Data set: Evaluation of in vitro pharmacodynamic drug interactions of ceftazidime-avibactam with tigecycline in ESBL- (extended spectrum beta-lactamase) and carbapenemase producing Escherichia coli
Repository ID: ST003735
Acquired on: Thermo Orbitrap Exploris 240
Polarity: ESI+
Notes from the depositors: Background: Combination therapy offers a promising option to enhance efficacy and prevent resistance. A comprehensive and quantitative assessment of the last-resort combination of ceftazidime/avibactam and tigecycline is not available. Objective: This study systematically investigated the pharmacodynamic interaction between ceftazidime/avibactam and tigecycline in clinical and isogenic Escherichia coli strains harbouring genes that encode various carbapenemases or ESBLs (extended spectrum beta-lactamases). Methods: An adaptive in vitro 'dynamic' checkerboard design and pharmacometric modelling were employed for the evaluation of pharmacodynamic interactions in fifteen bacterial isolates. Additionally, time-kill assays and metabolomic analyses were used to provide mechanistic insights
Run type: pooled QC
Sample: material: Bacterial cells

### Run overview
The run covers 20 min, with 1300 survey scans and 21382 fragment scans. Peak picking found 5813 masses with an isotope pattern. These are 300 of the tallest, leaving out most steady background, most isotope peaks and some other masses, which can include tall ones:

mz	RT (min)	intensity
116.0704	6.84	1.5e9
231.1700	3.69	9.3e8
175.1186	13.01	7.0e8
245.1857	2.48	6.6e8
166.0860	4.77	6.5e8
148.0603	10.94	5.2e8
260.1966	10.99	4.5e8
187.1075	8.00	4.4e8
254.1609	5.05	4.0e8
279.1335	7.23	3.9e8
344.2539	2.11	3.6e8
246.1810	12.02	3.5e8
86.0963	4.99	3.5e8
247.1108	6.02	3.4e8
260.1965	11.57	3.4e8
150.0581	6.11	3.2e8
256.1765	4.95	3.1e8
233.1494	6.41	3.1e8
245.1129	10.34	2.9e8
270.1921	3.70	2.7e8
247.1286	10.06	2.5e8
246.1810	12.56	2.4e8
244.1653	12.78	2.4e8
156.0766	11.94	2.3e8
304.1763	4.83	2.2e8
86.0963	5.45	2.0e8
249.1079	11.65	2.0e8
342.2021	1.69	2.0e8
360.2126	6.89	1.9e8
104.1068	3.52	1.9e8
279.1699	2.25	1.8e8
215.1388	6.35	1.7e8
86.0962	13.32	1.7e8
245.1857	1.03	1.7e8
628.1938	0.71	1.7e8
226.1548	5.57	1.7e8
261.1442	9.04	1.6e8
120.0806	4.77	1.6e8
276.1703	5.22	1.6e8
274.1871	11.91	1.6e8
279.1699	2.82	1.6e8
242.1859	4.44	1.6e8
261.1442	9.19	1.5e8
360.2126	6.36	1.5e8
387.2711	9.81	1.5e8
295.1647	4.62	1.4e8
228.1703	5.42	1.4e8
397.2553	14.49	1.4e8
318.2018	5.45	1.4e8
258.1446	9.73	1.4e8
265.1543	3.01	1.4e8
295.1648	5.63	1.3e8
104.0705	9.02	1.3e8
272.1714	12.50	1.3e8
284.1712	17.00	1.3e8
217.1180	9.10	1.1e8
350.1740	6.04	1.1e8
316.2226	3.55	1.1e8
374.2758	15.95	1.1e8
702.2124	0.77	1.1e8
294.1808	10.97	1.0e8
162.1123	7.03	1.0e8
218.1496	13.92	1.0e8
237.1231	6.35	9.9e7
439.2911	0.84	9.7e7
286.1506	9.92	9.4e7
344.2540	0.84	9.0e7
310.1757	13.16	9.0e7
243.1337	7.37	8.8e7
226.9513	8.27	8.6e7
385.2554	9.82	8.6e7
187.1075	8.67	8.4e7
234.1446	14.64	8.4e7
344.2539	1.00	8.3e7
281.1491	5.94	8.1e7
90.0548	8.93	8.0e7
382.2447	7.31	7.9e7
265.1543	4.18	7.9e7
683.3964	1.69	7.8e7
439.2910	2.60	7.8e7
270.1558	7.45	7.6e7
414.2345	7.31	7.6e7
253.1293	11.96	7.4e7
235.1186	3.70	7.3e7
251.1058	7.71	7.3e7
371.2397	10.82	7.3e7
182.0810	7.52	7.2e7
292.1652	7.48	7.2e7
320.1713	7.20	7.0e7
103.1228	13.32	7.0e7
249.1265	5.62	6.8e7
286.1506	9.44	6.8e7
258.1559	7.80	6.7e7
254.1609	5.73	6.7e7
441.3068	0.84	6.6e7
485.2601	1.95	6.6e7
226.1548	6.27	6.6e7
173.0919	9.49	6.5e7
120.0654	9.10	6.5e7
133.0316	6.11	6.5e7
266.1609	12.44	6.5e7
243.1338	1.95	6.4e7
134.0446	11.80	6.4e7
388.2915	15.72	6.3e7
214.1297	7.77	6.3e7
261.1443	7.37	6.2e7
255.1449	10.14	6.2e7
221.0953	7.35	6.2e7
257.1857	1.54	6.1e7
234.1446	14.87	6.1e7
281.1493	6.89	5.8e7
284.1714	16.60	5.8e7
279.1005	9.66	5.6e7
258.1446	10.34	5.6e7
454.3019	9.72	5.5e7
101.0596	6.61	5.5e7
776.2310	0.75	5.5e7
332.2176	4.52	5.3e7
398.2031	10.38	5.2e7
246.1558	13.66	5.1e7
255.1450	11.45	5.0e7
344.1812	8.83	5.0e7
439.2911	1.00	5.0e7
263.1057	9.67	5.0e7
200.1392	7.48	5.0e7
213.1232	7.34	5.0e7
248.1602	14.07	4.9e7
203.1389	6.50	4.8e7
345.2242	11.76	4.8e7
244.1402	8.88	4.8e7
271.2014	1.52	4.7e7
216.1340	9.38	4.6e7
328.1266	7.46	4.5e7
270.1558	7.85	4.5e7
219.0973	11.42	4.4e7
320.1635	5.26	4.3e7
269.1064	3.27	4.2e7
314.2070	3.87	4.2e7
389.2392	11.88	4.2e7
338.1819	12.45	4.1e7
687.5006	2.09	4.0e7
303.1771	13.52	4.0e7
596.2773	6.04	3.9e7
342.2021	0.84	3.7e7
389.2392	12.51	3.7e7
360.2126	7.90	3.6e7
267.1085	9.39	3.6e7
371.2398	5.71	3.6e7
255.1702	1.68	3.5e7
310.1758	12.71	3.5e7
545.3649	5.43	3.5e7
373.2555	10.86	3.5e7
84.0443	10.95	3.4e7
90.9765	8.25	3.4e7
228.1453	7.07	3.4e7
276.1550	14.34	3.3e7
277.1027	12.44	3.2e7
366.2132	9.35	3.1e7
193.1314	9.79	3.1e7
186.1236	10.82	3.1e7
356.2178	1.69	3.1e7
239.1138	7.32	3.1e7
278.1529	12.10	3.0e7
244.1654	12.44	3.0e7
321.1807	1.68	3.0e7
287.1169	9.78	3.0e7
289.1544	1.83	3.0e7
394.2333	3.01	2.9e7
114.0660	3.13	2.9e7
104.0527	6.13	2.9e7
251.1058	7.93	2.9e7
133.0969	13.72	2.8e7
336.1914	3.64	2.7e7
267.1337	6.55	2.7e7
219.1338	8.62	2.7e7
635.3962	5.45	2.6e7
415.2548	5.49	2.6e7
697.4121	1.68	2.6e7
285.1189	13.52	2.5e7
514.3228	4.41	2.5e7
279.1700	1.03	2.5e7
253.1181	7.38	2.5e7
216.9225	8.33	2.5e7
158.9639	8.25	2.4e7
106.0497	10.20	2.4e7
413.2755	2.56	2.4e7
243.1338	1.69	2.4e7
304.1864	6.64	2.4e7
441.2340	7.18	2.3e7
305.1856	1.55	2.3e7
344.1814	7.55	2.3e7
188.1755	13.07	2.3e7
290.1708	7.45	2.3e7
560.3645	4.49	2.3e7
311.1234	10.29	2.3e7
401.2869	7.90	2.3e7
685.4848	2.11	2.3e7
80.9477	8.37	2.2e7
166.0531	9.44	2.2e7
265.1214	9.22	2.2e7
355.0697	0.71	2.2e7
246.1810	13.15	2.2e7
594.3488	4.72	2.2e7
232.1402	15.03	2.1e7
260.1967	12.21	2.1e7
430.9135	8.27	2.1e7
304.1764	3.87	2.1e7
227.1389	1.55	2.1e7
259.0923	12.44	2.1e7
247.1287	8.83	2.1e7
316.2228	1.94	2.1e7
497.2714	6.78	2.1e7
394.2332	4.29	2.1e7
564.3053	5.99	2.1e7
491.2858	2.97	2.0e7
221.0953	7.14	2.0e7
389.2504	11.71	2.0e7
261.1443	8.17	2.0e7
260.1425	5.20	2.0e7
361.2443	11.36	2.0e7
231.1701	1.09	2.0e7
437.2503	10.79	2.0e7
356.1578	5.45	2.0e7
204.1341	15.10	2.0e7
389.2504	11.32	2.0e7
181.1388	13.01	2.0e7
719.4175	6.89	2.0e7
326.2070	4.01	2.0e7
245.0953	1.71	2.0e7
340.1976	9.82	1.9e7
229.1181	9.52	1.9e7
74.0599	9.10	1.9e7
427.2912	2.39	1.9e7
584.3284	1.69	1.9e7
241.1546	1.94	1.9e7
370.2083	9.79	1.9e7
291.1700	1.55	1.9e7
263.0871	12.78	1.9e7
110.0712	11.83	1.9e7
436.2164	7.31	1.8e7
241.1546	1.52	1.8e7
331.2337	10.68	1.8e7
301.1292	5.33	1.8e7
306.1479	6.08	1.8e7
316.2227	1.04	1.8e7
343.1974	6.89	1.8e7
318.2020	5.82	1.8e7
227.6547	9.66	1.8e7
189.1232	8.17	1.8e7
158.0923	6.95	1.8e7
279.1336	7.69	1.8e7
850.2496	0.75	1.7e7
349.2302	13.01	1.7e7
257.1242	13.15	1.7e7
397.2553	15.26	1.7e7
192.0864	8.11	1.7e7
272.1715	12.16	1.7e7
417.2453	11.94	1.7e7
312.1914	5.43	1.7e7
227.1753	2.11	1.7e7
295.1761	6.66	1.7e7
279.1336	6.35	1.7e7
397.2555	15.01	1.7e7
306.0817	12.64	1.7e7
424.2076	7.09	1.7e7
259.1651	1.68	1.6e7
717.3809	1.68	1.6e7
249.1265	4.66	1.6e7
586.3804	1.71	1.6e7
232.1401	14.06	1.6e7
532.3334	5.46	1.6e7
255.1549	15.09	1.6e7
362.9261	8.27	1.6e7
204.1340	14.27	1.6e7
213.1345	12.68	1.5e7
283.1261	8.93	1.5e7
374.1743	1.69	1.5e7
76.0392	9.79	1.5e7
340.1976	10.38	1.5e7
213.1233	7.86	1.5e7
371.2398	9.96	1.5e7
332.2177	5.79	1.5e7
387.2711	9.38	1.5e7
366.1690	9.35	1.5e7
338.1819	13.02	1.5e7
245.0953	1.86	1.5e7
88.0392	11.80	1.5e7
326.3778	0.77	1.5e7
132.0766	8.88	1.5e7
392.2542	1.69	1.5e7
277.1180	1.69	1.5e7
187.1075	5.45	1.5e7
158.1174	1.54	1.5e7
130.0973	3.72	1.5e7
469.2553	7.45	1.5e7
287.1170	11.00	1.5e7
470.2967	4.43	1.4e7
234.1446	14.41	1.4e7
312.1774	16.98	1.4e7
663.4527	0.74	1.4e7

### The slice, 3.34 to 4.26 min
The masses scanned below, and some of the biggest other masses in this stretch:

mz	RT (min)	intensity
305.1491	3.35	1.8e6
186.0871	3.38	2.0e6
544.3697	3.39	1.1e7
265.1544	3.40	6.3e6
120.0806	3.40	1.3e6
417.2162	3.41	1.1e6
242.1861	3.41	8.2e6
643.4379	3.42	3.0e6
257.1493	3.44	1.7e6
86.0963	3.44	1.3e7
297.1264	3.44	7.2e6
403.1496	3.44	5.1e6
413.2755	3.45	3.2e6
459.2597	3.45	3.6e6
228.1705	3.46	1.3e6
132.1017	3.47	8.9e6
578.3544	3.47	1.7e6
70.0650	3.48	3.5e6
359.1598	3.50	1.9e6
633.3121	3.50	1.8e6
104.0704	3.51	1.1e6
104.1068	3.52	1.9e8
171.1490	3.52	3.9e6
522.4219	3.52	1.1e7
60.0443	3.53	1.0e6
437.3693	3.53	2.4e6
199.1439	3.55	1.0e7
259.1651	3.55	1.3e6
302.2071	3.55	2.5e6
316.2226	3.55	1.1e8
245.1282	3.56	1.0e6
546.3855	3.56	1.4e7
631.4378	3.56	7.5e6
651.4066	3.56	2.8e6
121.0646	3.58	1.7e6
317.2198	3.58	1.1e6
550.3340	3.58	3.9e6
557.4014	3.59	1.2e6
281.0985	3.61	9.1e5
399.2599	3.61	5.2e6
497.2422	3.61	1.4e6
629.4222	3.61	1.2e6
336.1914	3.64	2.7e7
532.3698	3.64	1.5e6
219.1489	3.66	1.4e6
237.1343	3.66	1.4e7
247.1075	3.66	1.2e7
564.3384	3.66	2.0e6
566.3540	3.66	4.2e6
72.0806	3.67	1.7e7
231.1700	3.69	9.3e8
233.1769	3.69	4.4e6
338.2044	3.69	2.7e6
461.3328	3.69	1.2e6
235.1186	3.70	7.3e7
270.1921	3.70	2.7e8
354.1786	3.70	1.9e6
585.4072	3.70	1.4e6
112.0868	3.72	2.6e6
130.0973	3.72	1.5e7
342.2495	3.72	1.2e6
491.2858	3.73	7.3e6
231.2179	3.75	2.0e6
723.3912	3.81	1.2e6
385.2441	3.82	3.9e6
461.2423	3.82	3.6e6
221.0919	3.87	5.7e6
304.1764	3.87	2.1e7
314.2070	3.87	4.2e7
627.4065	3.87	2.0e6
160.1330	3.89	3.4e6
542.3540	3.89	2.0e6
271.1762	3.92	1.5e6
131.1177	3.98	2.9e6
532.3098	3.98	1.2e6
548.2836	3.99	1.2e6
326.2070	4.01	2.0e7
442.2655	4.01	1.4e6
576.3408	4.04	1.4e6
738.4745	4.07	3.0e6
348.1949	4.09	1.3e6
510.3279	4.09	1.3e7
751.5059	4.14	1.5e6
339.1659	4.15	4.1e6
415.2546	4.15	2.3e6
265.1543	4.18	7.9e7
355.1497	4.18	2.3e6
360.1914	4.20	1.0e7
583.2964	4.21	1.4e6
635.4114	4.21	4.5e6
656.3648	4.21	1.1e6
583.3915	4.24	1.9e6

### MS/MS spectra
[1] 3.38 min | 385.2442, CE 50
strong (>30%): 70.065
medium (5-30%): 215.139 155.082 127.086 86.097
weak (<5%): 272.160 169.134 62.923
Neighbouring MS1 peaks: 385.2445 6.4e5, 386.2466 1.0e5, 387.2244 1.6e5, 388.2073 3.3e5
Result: Ion C18H33N4O5+, likely [M+H]+ of C18H32N4O5; structure open. Likely class: Polypeptides.
Ranked candidates for C18H32N4O5 [M+H]+:
- 12% CCC(C)C(N)C(=O)NCC(=O)N1CCCC1C(=O)NC(C(=O)O)C(C)C (in silico)
- 88% not listed
Assigned peaks:
- 70.065 C4H8N+
- 86.097 C5H12N+
- 127.086 C6H11N2O+
- 155.082 C7H11N2O2+
- 215.139 C10H19N2O3+ (C8H14N2O2 lost)

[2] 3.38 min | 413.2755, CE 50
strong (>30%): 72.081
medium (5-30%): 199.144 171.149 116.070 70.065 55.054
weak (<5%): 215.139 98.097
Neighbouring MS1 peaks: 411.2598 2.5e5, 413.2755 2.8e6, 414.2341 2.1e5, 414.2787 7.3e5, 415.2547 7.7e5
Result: Ion C20H37N4O5+, likely [M+H]+ of C20H36N4O5; structure open.
Ranked candidates for C20H36N4O5 [M+H]+:
- 21% CC(C)C(N)C(=O)NC(C(=O)NC(C(=O)N1CCCC1C(=O)O)C(C)C)C(C)C (in silico)
- 79% not listed
Assigned peaks:
- 55.054 C4H7+
- 70.065 C4H8N+
- 72.081 C4H10N+
- 116.070 C5H10NO2+
- 171.149 C9H19N2O+
- 199.144 C10H19N2O2+
- 215.139 C10H19N2O3+ (C10H18N2O2 lost)

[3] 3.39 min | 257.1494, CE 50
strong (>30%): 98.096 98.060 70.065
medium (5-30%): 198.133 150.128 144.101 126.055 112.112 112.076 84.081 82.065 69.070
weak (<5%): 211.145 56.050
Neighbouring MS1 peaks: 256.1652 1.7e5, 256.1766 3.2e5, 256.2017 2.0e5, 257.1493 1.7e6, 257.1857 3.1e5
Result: The ion is C12H21N2O4+. Likely class: Carboxylic acids and derivatives.
Ranked candidates for C12H20N2O4 [M+H]+:
- 6% CCC(C)C(NC(=O)C1CCCN1C=O)C(=O)O (in silico)
- 4% CC(C)CC(NC(=O)C1CCCN1C=O)C(=O)O (in silico)
- 90% not listed
Assigned peaks:
- 56.050 C3H6N+
- 69.070 C5H9+ (C7H12N2O4 lost)
- 70.065 C4H8N+ (C8H13NO4 lost)
- 82.065 C5H8N+ (C7H13NO4 lost)
- 84.081 C5H10N+ (C7H11NO4 lost)
- 98.060 C5H8NO+ (C7H13NO3 lost)
- 98.096 C6H12N+ (C6H9NO4 lost)
- 112.076 C6H10NO+ (C6H11NO3 lost)
- 112.112 C7H14N+ (C5H7NO4 lost)
- 126.055 C6H8NO2+ (C6H13NO2 lost)
- 150.128 C10H16N+ (C2H5NO4 lost)

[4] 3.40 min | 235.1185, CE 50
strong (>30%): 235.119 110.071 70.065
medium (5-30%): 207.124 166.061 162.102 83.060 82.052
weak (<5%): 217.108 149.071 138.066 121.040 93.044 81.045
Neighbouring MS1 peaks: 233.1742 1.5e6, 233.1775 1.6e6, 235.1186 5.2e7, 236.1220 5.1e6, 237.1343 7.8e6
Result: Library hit: Cyclo(his-pro); C11H14N4O2; [M+H]+; O=C1NC(Cc2cnc[nH]2)C(=O)N2CCCC12. No standard was run, so an isomer is possible. Belongs to Organic acids and derivatives > Carboxylic acids and derivatives.
Assigned peaks:
- 70.065 C4H8N+ (C7H7N3O2 lost)
- 81.045 C4H5N2+ (C7H10N2O2 lost)
- 83.060 C4H7N2+ (C7H8N2O2 lost)
- 93.044 C5H5N2+ (C6H10N2O2 lost)
- 110.071 C5H8N3+ (C6H7NO2 lost)
- 121.040 C6H5N2O+ (C5H10N2O lost)
- 138.066 C6H8N3O+ (C5H7NO lost)
- 149.071 C8H9N2O+ (C3H6N2O lost)
- 162.102 C9H12N3+ (C2H3NO2 lost)
- 166.061 C7H8N3O2+ (C4H7N lost)
- 207.124 C10H15N4O+ (CO lost)
- 217.108 C11H13N4O+ (H2O lost)
- 235.119 C11H15N4O2+ (precursor)

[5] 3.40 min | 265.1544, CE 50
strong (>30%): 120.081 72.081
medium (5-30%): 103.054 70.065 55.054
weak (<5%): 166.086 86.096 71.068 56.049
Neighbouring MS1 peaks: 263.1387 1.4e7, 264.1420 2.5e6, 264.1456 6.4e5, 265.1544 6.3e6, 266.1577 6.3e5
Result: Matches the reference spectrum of Valylphenylalanine. Formula C14H20N2O3, ion [M+H]+, structure CC(C)C(N)C(=O)NC(Cc1ccccc1)C(=O)O. Compound class: Organic acids and derivatives / Carboxylic acids and derivatives.
Assigned peaks:
- 72.081 C4H10N+ valine immonium
- 103.054 C8H7+ (C6H14N2O3 lost)
- 120.081 C8H10N+ phenylalanine immonium
- 166.086 C9H12NO2+ (piece *NC(Cc1ccccc1)C(=O)O)

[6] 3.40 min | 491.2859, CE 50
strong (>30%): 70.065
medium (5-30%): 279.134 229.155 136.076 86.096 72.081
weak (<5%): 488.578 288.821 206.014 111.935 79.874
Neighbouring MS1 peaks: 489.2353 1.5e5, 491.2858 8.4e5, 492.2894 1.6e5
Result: Ion C25H39N4O6+, likely [M+H]+ of C25H38N4O6; structure open. Likely class: Polypeptides.
Ranked candidates for C25H38N4O6 [M+H]+:
- 7% CC(C)CC(NC(=O)C(N)C(C)C)C(=O)N1CCCC1C(=O)NC(Cc1ccc(O)cc1)C(=O)O (in silico)
- 5% CCC(C)C(NC(=O)C(N)C(C)C)C(=O)N1CCCC1C(=O)NC(Cc1ccc(O)cc1)C(=O)O (in silico)
- 88% not listed
Assigned peaks:
- 70.065 C4H8N+
- 72.081 C4H10N+
- 86.096 C5H12N+
- 136.076 C8H10NO+
- 229.155 C11H21N2O3+
- 279.134 C14H19N2O4+

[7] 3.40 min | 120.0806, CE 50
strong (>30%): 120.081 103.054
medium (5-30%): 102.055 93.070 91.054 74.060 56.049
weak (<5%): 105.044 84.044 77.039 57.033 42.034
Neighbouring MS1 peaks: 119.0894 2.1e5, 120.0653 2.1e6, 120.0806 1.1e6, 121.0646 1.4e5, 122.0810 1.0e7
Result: The ion is C8H10N+. May be an in-source fragment.
Assigned peaks:
- 56.049 C3H6N+ (C5H4 lost)
- 77.039 C6H5+ (C2H5N lost)
- 91.054 C7H7+ (CH3N lost)
- 93.070 C7H9+ (HCN lost)
- 103.054 C8H7+ (NH3 lost)
- 120.081 C8H10N+ (precursor)

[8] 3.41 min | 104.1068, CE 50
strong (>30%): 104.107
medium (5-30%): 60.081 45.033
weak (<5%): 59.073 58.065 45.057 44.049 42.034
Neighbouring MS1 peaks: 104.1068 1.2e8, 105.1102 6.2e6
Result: [M]+, C5H14NO, C[N+](C)(C)CCO, Choline [level 2] Stereochemistry is not determined. (Organic nitrogen compounds / Organonitrogen compounds).
Assigned peaks:
- 44.049 C2H6N+ (C3H8O lost)
- 45.033 C2H5O+ (C3H9N lost)
- 58.065 C3H8N+ dimethyliminium
- 60.081 C3H10N+ protonated trimethylamine
- 104.107 C5H14NO+ (precursor)

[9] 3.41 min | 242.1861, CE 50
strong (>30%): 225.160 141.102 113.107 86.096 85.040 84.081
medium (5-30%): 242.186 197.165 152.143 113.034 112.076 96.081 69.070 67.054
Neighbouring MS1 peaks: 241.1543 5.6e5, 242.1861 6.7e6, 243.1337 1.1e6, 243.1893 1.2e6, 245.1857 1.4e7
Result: Ion C12H24N3O2+, likely [M+H]+ of C12H23N3O2; structure open.
Ranked candidates for C12H23N3O2 [M+H]+:
- 34% 3-(4-aminobutyl)-6-(2-methylpropyl)piperazine-2,5-dione, CC(C)CC1NC(=O)C(CCCCN)NC1=O
- 12% 3-(4-aminobutyl)-6-[(2S)-butan-2-yl]piperazine-2,5-dione, CCC(C)C1NC(=O)C(CCCCN)NC1=O (in silico)
- 54% not listed
Assigned peaks:
- 67.054 C5H7+ (C7H17N3O2 lost)
- 69.070 C5H9+ (C7H15N3O2 lost)
- 84.081 C5H10N+ (C7H14N2O2 lost)
- 85.040 C3H5N2O+ (C9H19NO lost)
- 86.096 C5H12N+ (C7H12N2O2 lost)
- 96.081 C6H10N+ (C6H14N2O2 lost)
- 112.076 C6H10NO+ (C6H14N2O lost)
- 113.034 C4H5N2O2+ (C8H19N lost)
- 113.107 C6H13N2+ (C6H11NO2 lost)
- 141.102 C7H13N2O+ (C5H11NO lost)
- 152.143 C10H18N+ (C2H6N2O2 lost)
- 197.165 C11H21N2O+ (CH3NO lost)
- 225.160 C12H21N2O2+ (NH3 lost)
- 242.186 C12H24N3O2+ (precursor)

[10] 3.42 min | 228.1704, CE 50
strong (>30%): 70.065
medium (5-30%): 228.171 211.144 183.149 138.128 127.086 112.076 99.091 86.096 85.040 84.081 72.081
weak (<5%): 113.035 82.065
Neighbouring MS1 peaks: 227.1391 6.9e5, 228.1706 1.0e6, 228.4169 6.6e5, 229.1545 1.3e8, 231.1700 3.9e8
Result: The ion is C11H22N3O2+.
Ranked candidates for C11H21N3O2 [M+H]+:
- 7% CC(C)CC1NC(=O)C(CCCN)NC1=O (in silico)
- 4% 3-(4-aminobutyl)-6-propan-2-ylpiperazine-2,5-dione, CC(C)C1NC(=O)C(CCCCN)NC1=O (in silico)
- 89% not listed
Assigned peaks:
- 70.065 C4H8N+ (C7H14N2O2 lost)
- 72.081 C4H10N+ (C7H12N2O2 lost)
- 84.081 C5H10N+ (C6H12N2O2 lost)
- 85.040 C3H5N2O+ (C8H17NO lost)
- 86.096 C5H12N+ (C6H10N2O2 lost)
- 99.091 C5H11N2+ (C6H11NO2 lost)
- 112.076 C6H10NO+ (C5H12N2O lost)
- 113.035 C4H5N2O2+ (C7H17N lost)
- 127.086 C6H11N2O+ (C5H11NO lost)
- 138.128 C9H16N+ (C2H6N2O2 lost)
- 183.149 C10H19N2O+ (CH3NO lost)
- 211.144 C11H19N2O2+ (NH3 lost)
- 228.171 C11H22N3O2+ (precursor)

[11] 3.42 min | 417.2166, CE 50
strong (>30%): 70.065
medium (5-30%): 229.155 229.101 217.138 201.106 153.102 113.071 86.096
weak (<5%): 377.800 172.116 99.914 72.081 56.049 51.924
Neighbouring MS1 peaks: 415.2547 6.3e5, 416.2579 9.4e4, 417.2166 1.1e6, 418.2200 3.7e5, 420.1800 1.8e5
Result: Ion C18H33N4O5S+, likely [M+H]+ of C18H32N4O5S; structure open. Likely class: Polypeptides.
Assigned peaks:
- 56.049 C3H6N+
- 70.065 C4H8N+
- 86.096 C5H12N+
- 113.071 C5H9N2O+
- 153.102 C8H13N2O+
- 172.116 C9H18NS+
- 201.106 C9H17N2OS+
- 217.138 C10H21N2OS+
- 229.155 C11H21N2O3+ (C7H12N2O2S lost)

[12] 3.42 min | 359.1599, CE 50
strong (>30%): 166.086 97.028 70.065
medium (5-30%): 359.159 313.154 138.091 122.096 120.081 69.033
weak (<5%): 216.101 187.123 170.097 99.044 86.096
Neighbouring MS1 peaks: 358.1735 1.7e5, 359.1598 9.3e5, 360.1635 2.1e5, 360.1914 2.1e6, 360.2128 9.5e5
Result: Ion C19H23N2O5+, likely [M+H]+ of C19H22N2O5; structure open. Likely class: Carboxylic acids and derivatives.
Assigned peaks:
- 69.033 C4H5O+
- 70.065 C4H8N+
- 97.028 C5H5O2+
- 120.081 C8H10N+
- 122.096 C8H12N+
- 138.091 C8H12NO+
- 166.086 C9H12NO2+ (C10H11NO3 lost)
- 313.154 C18H21N2O3+ (CH2O2 lost)
- 359.159 C19H23N2O5+ (precursor)

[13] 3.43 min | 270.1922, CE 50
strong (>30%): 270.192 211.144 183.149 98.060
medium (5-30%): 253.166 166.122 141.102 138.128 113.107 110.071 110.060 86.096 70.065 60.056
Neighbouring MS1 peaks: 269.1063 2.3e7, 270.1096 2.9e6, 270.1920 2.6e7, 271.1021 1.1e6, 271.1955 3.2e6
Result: Ion C12H24N5O2+, likely [M+H]+ of C12H23N5O2; structure open. Likely class: Carboxylic acids and derivatives.
Ranked candidates for C12H23N5O2 [M+H]+:
- 44% cyclo(L-Leu-Arg), CC(C)CC1NC(=O)C(CCCNC(=N)N)NC1=O
- 7% CCC(C)C1NC(=O)C(CCCNC(=N)N)NC1=O (in silico)
- 49% not listed
Assigned peaks:
- 70.065 C4H8N+
- 86.096 C5H12N+ (C7H12N4O2 lost)
- 98.060 C5H8NO+ (C7H16N4O lost)
- 110.060 C6H8NO+ (C6H16N4O lost)
- 110.071 C5H8N3+ (C7H16N2O2 lost)
- 113.107 C6H13N2+ (C6H11N3O2 lost)
- 138.128 C9H16N+ (C3H8N4O2 lost)
- 141.102 C7H13N2O+ (C5H11N3O lost)
- 166.122 C10H16NO+ (C2H8N4O lost)
- 183.149 C10H19N2O+ (C2H5N3O lost)
- 211.144 C11H19N2O2+ (CH5N3 lost)
- 253.166 C12H21N4O2+ (NH3 lost)
- 270.192 C12H24N5O2+ (precursor)

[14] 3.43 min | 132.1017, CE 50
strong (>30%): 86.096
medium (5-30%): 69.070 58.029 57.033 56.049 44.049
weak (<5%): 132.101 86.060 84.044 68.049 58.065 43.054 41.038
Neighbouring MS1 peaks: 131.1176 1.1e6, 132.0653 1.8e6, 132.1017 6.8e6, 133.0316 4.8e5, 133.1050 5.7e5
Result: Tentative: Leucine (C6H13NO2, [M+H]+), CC(C)CC(N)C(=O)O, or a close isomer. The isomer Norleucine (CCCCC(N)C(=O)O) fits about as well. Belongs to Carboxylic acids and derivatives.
Assigned peaks:
- 41.038 C3H5+ (C3H9NO2 lost)
- 43.054 C3H7+ (C3H7NO2 lost)
- 44.049 C2H6N+ (C4H8O2 lost)
- 69.070 C5H9+ (CH5NO2 lost)
- 86.096 C5H12N+ (CH2O2 lost)
- 132.101 C6H14NO2+ (precursor)

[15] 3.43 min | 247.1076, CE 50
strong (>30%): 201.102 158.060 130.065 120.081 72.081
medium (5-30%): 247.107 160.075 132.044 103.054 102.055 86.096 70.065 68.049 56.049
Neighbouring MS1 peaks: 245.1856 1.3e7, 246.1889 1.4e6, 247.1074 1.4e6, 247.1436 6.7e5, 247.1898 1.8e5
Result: Ion C13H15N2O3+, likely [M+H]+ of C13H14N2O3; structure open.
Ranked candidates for C13H14N2O3 [M+H]+:
- 15% CC1NC(C(=O)O)CC12C(=O)Nc1ccccc12 (in silico)
- 85% not listed
Assigned peaks:
- 56.049 C3H6N+ (C10H9NO3 lost)
- 68.049 C4H6N+ (C9H9NO3 lost)
- 70.065 C4H8N+ (C9H7NO3 lost)
- 72.081 C4H10N+ (C9H5NO3 lost)
- 102.055 C4H8NO2+ (C9H7NO lost)
- 103.054 C8H7+ (C5H8N2O3 lost)
- 120.081 C8H10N+ (C5H5NO3 lost)
- 130.065 C9H8N+ (C4H7NO3 lost)
- 132.044 C8H6NO+ (C5H9NO2 lost)
- 158.060 C10H8NO+ (C3H7NO2 lost)
- 160.075 C10H10NO+ (C3H5NO2 lost)
- 201.102 C12H13N2O+ (CH2O2 lost)
- 247.107 C13H15N2O3+ (precursor)

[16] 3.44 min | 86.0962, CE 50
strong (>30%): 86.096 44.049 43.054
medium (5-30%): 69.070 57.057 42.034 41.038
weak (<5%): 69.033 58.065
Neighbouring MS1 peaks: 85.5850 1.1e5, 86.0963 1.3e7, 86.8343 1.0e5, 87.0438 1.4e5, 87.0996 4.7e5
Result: The ion is C5H12N+.
Assigned peaks:
- 41.038 C3H5+ (C2H7N lost)
- 42.034 C2H4N+ (C3H8 lost)
- 43.054 C3H7+ (C2H5N lost)
- 44.049 C2H6N+ (C3H6 lost)
- 69.070 C5H9+ (NH3 lost)
- 86.096 C5H12N+ (precursor)

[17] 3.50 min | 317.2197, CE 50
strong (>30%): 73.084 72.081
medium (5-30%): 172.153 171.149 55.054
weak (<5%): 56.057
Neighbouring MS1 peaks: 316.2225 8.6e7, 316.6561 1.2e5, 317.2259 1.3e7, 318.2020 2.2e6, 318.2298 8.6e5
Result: Low-mass fragments fit 171.149 C9H19N2O+, 72.081 C4H10N+, 55.054 C4H7+. The spectrum may be mixed.

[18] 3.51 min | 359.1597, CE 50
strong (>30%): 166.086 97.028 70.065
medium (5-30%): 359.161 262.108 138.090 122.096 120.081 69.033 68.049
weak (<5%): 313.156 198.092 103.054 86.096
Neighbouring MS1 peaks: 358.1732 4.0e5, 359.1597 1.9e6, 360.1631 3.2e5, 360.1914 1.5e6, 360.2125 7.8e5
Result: Ion C19H23N2O5+, likely [M+H]+ of C19H22N2O5; structure open. Likely class: Carboxylic acids and derivatives.
Assigned peaks:
- 68.049 C4H6N+
- 69.033 C4H5O+
- 70.065 C4H8N+
- 97.028 C5H5O2+
- 120.081 C8H10N+
- 122.096 C8H12N+
- 138.090 C8H12NO+
- 166.086 C9H12NO2+ (C10H11NO3 lost)
- 359.161 C19H23N2O5+ (precursor)

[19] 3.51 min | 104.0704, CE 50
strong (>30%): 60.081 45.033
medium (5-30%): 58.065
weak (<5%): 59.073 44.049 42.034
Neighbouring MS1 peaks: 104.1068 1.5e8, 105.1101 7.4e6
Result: Ion C4H10NO2+, likely [M+H]+ of C4H9NO2; structure open. The spectrum may be mixed.
Assigned peaks:
- 45.033 C2H5O+ (C2H5NO lost)
- 58.065 C3H8N+ (CH2O2 lost)
- 60.081 C3H10N+ (CO2 lost)

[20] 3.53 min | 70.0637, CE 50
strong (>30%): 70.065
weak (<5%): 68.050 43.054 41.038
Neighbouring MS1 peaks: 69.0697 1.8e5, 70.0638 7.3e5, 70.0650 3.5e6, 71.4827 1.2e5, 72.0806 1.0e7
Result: Best ion formula, uncertain: C4H8N+.
Assigned peaks:
- 41.038 C3H5+ (CH3N lost)
- 43.054 C3H7+ (HCN lost)
- 70.065 C4H8N+ (precursor)

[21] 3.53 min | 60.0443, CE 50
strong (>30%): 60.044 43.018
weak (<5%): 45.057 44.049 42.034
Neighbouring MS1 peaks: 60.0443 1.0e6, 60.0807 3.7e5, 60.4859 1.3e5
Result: The ion is C2H6NO+. Likely class: Carboximidic acids and derivatives. May be an in-source fragment.
Assigned peaks:
- 42.034 C2H4N+ (H2O lost)
- 43.018 C2H3O+ (NH3 lost)
- 60.044 C2H6NO+ (precursor)

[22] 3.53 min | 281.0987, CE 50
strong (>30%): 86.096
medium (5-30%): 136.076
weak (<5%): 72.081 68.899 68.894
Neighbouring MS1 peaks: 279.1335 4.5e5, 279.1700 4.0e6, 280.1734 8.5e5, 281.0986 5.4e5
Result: Candidate ion formulas, none certain: C10H21N2O3S2+ 0.17.

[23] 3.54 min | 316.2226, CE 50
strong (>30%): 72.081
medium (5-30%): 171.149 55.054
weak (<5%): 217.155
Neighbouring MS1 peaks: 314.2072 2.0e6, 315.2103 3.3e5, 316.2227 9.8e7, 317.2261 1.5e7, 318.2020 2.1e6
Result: [M+H]+ of C15H29N3O4; probably CC(C)C(N)C(=O)NC(C(=O)NC(C(=O)O)C(C)C)C(C)C or a near isomer. Likely class: Polypeptides.
Assigned peaks:
- 55.054 C4H7+
- 72.081 C4H10N+
- 171.149 C9H19N2O+ (C6H11NO3 lost)

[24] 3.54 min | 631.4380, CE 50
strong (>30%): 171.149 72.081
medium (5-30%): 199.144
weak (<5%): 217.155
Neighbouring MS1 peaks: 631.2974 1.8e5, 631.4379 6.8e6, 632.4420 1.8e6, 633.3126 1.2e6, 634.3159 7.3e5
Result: Comes out with scan 23, and together they fit one molecule, C15H29N3O4, as [M+H]+ there and [2M+H]+ here. The ion is then C30H59N6O8+.
Assigned peaks:
- 72.081 C4H10N+
- 171.149 C9H19N2O+
- 199.144 C10H19N2O2+
- 217.155 C10H21N2O3+

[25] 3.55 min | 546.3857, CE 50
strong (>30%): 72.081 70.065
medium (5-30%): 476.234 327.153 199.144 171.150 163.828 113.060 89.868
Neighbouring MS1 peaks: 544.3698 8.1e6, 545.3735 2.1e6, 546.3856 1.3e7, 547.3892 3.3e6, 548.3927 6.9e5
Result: Low-mass fragments fit 113.060 C6H9O2+, 72.081 C4H10N+, 70.065 C4H8N+.

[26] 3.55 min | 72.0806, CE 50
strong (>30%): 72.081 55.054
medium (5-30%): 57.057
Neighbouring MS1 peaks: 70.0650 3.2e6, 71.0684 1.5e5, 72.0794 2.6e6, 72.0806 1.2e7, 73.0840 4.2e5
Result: The ion is C4H10N+. May be an in-source fragment.
Assigned peaks:
- 55.054 C4H7+ (NH3 lost)
- 72.081 C4H10N+ (precursor)

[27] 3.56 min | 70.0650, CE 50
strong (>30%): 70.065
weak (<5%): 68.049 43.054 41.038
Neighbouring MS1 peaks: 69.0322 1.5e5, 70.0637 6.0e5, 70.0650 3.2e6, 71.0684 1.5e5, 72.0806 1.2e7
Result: The ion is C4H8N+.
Assigned peaks:
- 41.038 C3H5+ (CH3N lost)
- 43.054 C3H7+ (HCN lost)
- 70.065 C4H8N+ (precursor)

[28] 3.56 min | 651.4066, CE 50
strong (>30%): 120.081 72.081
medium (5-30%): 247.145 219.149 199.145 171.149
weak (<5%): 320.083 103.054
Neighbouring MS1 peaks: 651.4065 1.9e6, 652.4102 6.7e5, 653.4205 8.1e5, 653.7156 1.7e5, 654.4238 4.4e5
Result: Ion C32H55N6O8+, likely [2M+H]+ of C16H27N3O4; structure open. This ion alone may not settle the call.
Assigned peaks:
- 72.081 C4H10N+
- 120.081 C8H10N+
- 171.149 C9H19N2O+
- 199.145 C10H19N2O2+
- 219.149 C13H19N2O+

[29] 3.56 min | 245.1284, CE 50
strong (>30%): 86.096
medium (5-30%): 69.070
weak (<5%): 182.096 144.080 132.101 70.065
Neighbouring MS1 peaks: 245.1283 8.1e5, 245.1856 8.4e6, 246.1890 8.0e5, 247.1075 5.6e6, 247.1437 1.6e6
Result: [M+H]+ of C14H16N2O2; a weak lead is cyclo(L-Phe-D-Pro), O=C1NC(Cc2ccccc2)C(=O)N2CCCC12 or something close to it. The spectrum may be mixed.
Ranked candidates for C14H16N2O2 [M+H]+:
- 33% cyclo(L-Phe-D-Pro), O=C1NC(Cc2ccccc2)C(=O)N2CCCC12
- 67% not listed
Assigned peaks:
- 69.070 C5H9+ (C9H8N2O2 lost)
- 86.096 C5H12N+ (C9H5NO2 lost)

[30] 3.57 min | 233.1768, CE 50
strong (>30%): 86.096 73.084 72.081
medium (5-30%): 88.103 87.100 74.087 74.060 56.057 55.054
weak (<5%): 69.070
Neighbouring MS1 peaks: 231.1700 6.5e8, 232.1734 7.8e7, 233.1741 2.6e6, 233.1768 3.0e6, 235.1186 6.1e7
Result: [M+H]+ of C11H22N2O3; a weak lead is ValylIsoleucine, CCC(C)C(NC(=O)C(N)C(C)C)C(=O)O or something close to it. Likely class: Carboxylic acids and derivatives. The selected precursor is its M+2 isotope peak. The spectrum may be mixed.

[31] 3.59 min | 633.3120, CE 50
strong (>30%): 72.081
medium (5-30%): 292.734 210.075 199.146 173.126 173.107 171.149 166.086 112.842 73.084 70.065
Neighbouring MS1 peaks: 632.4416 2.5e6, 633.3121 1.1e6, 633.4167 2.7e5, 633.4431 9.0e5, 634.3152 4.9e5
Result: Low-mass fragments fit 173.107 C11H13N2+, 171.149 C9H19N2O+, 166.086 C9H12NO2+, 72.081 C4H10N+, 70.065 C4H8N+. The spectrum may be mixed.

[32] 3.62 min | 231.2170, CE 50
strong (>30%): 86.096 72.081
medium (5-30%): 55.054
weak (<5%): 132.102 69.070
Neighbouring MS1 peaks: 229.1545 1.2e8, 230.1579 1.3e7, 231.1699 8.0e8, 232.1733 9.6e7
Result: Low-mass fragments fit 86.096 C5H12N+, 72.081 C4H10N+. The spectrum may be mixed.

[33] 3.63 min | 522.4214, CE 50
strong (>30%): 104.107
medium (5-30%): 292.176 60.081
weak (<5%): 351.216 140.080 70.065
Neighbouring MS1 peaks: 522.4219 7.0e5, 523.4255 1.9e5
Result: Low-mass fragments fit 104.107 C5H14NO+, 60.081 C3H10N+.

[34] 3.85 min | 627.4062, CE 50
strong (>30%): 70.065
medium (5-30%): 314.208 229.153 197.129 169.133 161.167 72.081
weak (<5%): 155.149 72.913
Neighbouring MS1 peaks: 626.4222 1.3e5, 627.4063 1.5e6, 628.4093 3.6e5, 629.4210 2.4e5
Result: The ion is C30H55N6O8+.
Assigned peaks:
- 70.065 C4H8N+
- 72.081 C4H10N+
- 169.133 C9H17N2O+
- 197.129 C10H17N2O2+
- 314.208 C15H28N3O4+

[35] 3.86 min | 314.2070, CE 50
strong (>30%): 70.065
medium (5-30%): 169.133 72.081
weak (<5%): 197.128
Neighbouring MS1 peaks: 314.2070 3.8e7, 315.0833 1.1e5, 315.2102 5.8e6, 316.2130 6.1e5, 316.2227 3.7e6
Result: [M+H]+ of C15H27N3O4; a weak lead is Pro-Val-Val, CC(C)C(NC(=O)C(NC(=O)C1CCCN1)C(C)C)C(=O)O or something close to it.
Assigned peaks:
- 70.065 C4H8N+
- 72.081 C4H10N+
- 169.133 C9H17N2O+ (C6H11NO3 lost)

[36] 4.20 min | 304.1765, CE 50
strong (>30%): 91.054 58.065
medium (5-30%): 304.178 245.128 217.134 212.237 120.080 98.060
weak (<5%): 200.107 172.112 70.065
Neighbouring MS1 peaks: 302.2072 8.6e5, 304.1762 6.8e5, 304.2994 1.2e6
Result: [M+H]+ of C15H21N5O2; probably N=C(N)NCCCC1NC(=O)C(Cc2ccccc2)NC1=O or a near isomer. Likely class: Carboxylic acids and derivatives. The spectrum may be mixed.
Assigned peaks:
- 58.065 C3H8N+
- 91.054 C7H7+
- 98.060 C5H8NO+
- 120.080 C8H10N+ (C7H12N4O2 lost)
- 217.134 C13H17N2O+ (C2H5N3O lost)
- 245.128 C14H17N2O2+ (CH5N3 lost)
- 304.178 C15H22N5O2+ (precursor)

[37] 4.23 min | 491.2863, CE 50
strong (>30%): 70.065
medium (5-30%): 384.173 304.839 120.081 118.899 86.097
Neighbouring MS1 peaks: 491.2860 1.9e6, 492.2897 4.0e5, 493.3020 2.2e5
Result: Ion C25H39N4O6+, likely [M+H]+ of C25H38N4O6; structure open. A better scan would help confirm this.
Ranked candidates for C25H38N4O6 [M+H]+:
- 7% CC(C)CC(NC(=O)C(N)C(C)C)C(=O)N1CCCC1C(=O)NC(Cc1ccc(O)cc1)C(=O)O (in silico)
- 4% CCC(C)C(NC(=O)C(N)C(C)C)C(=O)N1CCCC1C(=O)NC(Cc1ccc(O)cc1)C(=O)O (in silico)
- 89% not listed
Assigned peaks:
- 70.065 C4H8N+
- 86.097 C5H12N+
- 120.081 C8H10N+

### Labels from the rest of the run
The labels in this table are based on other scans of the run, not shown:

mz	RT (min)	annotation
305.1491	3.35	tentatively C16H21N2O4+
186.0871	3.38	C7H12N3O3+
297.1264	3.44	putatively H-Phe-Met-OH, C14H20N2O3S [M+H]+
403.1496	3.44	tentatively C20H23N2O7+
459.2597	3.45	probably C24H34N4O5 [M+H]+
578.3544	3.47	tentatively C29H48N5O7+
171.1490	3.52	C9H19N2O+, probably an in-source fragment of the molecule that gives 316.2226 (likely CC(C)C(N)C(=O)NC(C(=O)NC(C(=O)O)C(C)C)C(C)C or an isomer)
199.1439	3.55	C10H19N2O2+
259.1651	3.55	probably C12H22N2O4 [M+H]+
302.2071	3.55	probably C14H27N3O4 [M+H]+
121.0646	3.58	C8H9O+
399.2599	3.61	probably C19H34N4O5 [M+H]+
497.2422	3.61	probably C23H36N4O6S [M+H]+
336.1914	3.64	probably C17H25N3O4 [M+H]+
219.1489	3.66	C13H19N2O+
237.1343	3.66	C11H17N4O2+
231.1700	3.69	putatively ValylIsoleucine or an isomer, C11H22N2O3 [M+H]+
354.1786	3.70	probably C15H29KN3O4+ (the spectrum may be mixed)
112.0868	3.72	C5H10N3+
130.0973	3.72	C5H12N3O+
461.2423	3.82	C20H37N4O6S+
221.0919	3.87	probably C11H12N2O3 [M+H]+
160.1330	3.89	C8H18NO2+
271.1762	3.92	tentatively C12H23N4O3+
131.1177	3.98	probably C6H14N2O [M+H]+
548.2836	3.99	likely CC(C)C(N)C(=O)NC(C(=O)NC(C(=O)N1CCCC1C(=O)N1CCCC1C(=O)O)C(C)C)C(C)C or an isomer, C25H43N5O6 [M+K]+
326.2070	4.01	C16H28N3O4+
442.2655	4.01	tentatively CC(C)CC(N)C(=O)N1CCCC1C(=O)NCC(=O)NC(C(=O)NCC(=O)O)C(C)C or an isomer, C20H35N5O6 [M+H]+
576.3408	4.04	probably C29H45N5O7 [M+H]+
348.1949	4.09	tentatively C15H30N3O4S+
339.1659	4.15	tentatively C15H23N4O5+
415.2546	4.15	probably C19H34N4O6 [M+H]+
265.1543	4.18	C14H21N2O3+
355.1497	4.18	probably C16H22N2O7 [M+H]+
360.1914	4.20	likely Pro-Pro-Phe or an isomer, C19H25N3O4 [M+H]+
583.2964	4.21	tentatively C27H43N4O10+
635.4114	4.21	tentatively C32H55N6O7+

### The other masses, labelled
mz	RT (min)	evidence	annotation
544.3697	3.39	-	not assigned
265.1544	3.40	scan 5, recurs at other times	putatively Valylphenylalanine, C14H20N2O3 [M+H]+ (perhaps background, or a peak's tail)
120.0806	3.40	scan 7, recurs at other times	C8H10N+ (perhaps background, or a peak's tail)
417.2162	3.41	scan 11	probably C18H32N4O5S [M+H]+
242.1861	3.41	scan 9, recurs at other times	probably C12H23N3O2 [M+H]+ (perhaps background, or a peak's tail)
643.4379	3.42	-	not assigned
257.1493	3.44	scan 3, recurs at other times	C12H21N2O4+ (perhaps background, or a peak's tail)
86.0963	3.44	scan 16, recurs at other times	C5H12N+ (perhaps background, or a peak's tail)
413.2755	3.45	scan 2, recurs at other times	probably C20H36N4O5 [M+H]+ (perhaps background, or a peak's tail)
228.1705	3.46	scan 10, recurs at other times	C11H22N3O2+ (perhaps background, or a peak's tail)
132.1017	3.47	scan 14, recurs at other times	tentatively Leucine or an isomer, C6H13NO2 [M+H]+ (perhaps background, or a peak's tail)
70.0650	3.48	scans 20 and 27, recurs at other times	tentatively C4H8N+ (perhaps background, or a peak's tail)
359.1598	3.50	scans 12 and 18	probably C19H22N2O5 [M+H]+
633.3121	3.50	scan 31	not assigned
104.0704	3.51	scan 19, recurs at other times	probably C4H9NO2 [M+H]+ (the spectrum may be mixed) (perhaps background, or a peak's tail)
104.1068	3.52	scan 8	putatively Choline, C5H14NO [M]+
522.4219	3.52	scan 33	not assigned
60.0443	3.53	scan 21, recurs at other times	C2H6NO+ (perhaps background, or a peak's tail)
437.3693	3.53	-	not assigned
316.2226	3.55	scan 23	likely CC(C)C(N)C(=O)NC(C(=O)NC(C(=O)O)C(C)C)C(C)C or an isomer, C15H29N3O4 [M+H]+
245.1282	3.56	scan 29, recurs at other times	tentatively cyclo(L-Phe-D-Pro) or an isomer, C14H16N2O2 [M+H]+ (the spectrum may be mixed) (perhaps background, or a peak's tail)
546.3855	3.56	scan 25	not assigned
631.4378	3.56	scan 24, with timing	probably [2M+H]+ of the molecule that gives 316.2226 (likely CC(C)C(N)C(=O)NC(C(=O)NC(C(=O)O)C(C)C)C(C)C or an isomer)
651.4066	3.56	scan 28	probably C16H27N3O4 [2M+H]+
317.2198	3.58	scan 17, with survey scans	probably an isotope peak of 316.2226
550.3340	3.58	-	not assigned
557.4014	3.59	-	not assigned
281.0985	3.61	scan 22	not assigned
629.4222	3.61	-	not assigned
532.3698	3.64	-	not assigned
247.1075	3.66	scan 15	probably C13H14N2O3 [M+H]+
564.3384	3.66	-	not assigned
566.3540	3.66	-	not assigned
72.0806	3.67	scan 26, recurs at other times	C4H10N+ (perhaps background, or a peak's tail)
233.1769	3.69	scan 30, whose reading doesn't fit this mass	not assigned
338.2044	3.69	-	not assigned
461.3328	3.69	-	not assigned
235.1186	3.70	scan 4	putatively Cyclo(his-pro), C11H14N4O2 [M+H]+
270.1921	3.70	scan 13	probably C12H23N5O2 [M+H]+
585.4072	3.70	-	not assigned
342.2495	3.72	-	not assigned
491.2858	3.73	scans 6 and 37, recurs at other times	probably C25H38N4O6 [M+H]+ (perhaps background, or a peak's tail)
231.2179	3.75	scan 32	not assigned
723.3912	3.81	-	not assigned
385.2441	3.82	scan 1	probably C18H32N4O5 [M+H]+
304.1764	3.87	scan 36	likely N=C(N)NCCCC1NC(=O)C(Cc2ccccc2)NC1=O or an isomer, C15H21N5O2 [M+H]+ (the spectrum may be mixed)
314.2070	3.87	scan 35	tentatively Pro-Val-Val or an isomer, C15H27N3O4 [M+H]+
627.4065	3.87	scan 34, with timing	probably [2M+H]+ of the molecule that gives 314.2070 (tentatively Pro-Val-Val or an isomer)
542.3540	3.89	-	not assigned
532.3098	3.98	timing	probably [M+Na]+ of the molecule that gives 548.2836 (C25H43N5O6)
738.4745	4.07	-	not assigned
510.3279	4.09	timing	probably [M+H]+ of the molecule that gives 548.2836 (C25H43N5O6)
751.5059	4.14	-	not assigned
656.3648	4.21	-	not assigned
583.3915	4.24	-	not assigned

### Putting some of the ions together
- At 3.55 min, 3 masses probably come from one molecule, likely CC(C)C(N)C(=O)NC(C(=O)NC(C(=O)O)C(C)C)C(C)C or an isomer (C15H29N3O4): 316.2226 [M+H]+, 631.4378 [2M+H]+ and 171.1490 fragment.
- At 3.87 min, 2 masses probably come from one molecule, tentatively Pro-Val-Val or an isomer (C15H27N3O4): 314.2070 [M+H]+ and 627.4065 [2M+H]+.
- At 3.99 min, 3 masses probably come from one molecule, likely CC(C)C(N)C(=O)NC(C(=O)NC(C(=O)N1CCCC1C(=O)N1CCCC1C(=O)O)C(C)C)C(C)C or an isomer (C25H43N5O6): 548.2836 [M+K]+, 510.3279 [M+H]+ and 532.3098 [M+Na]+.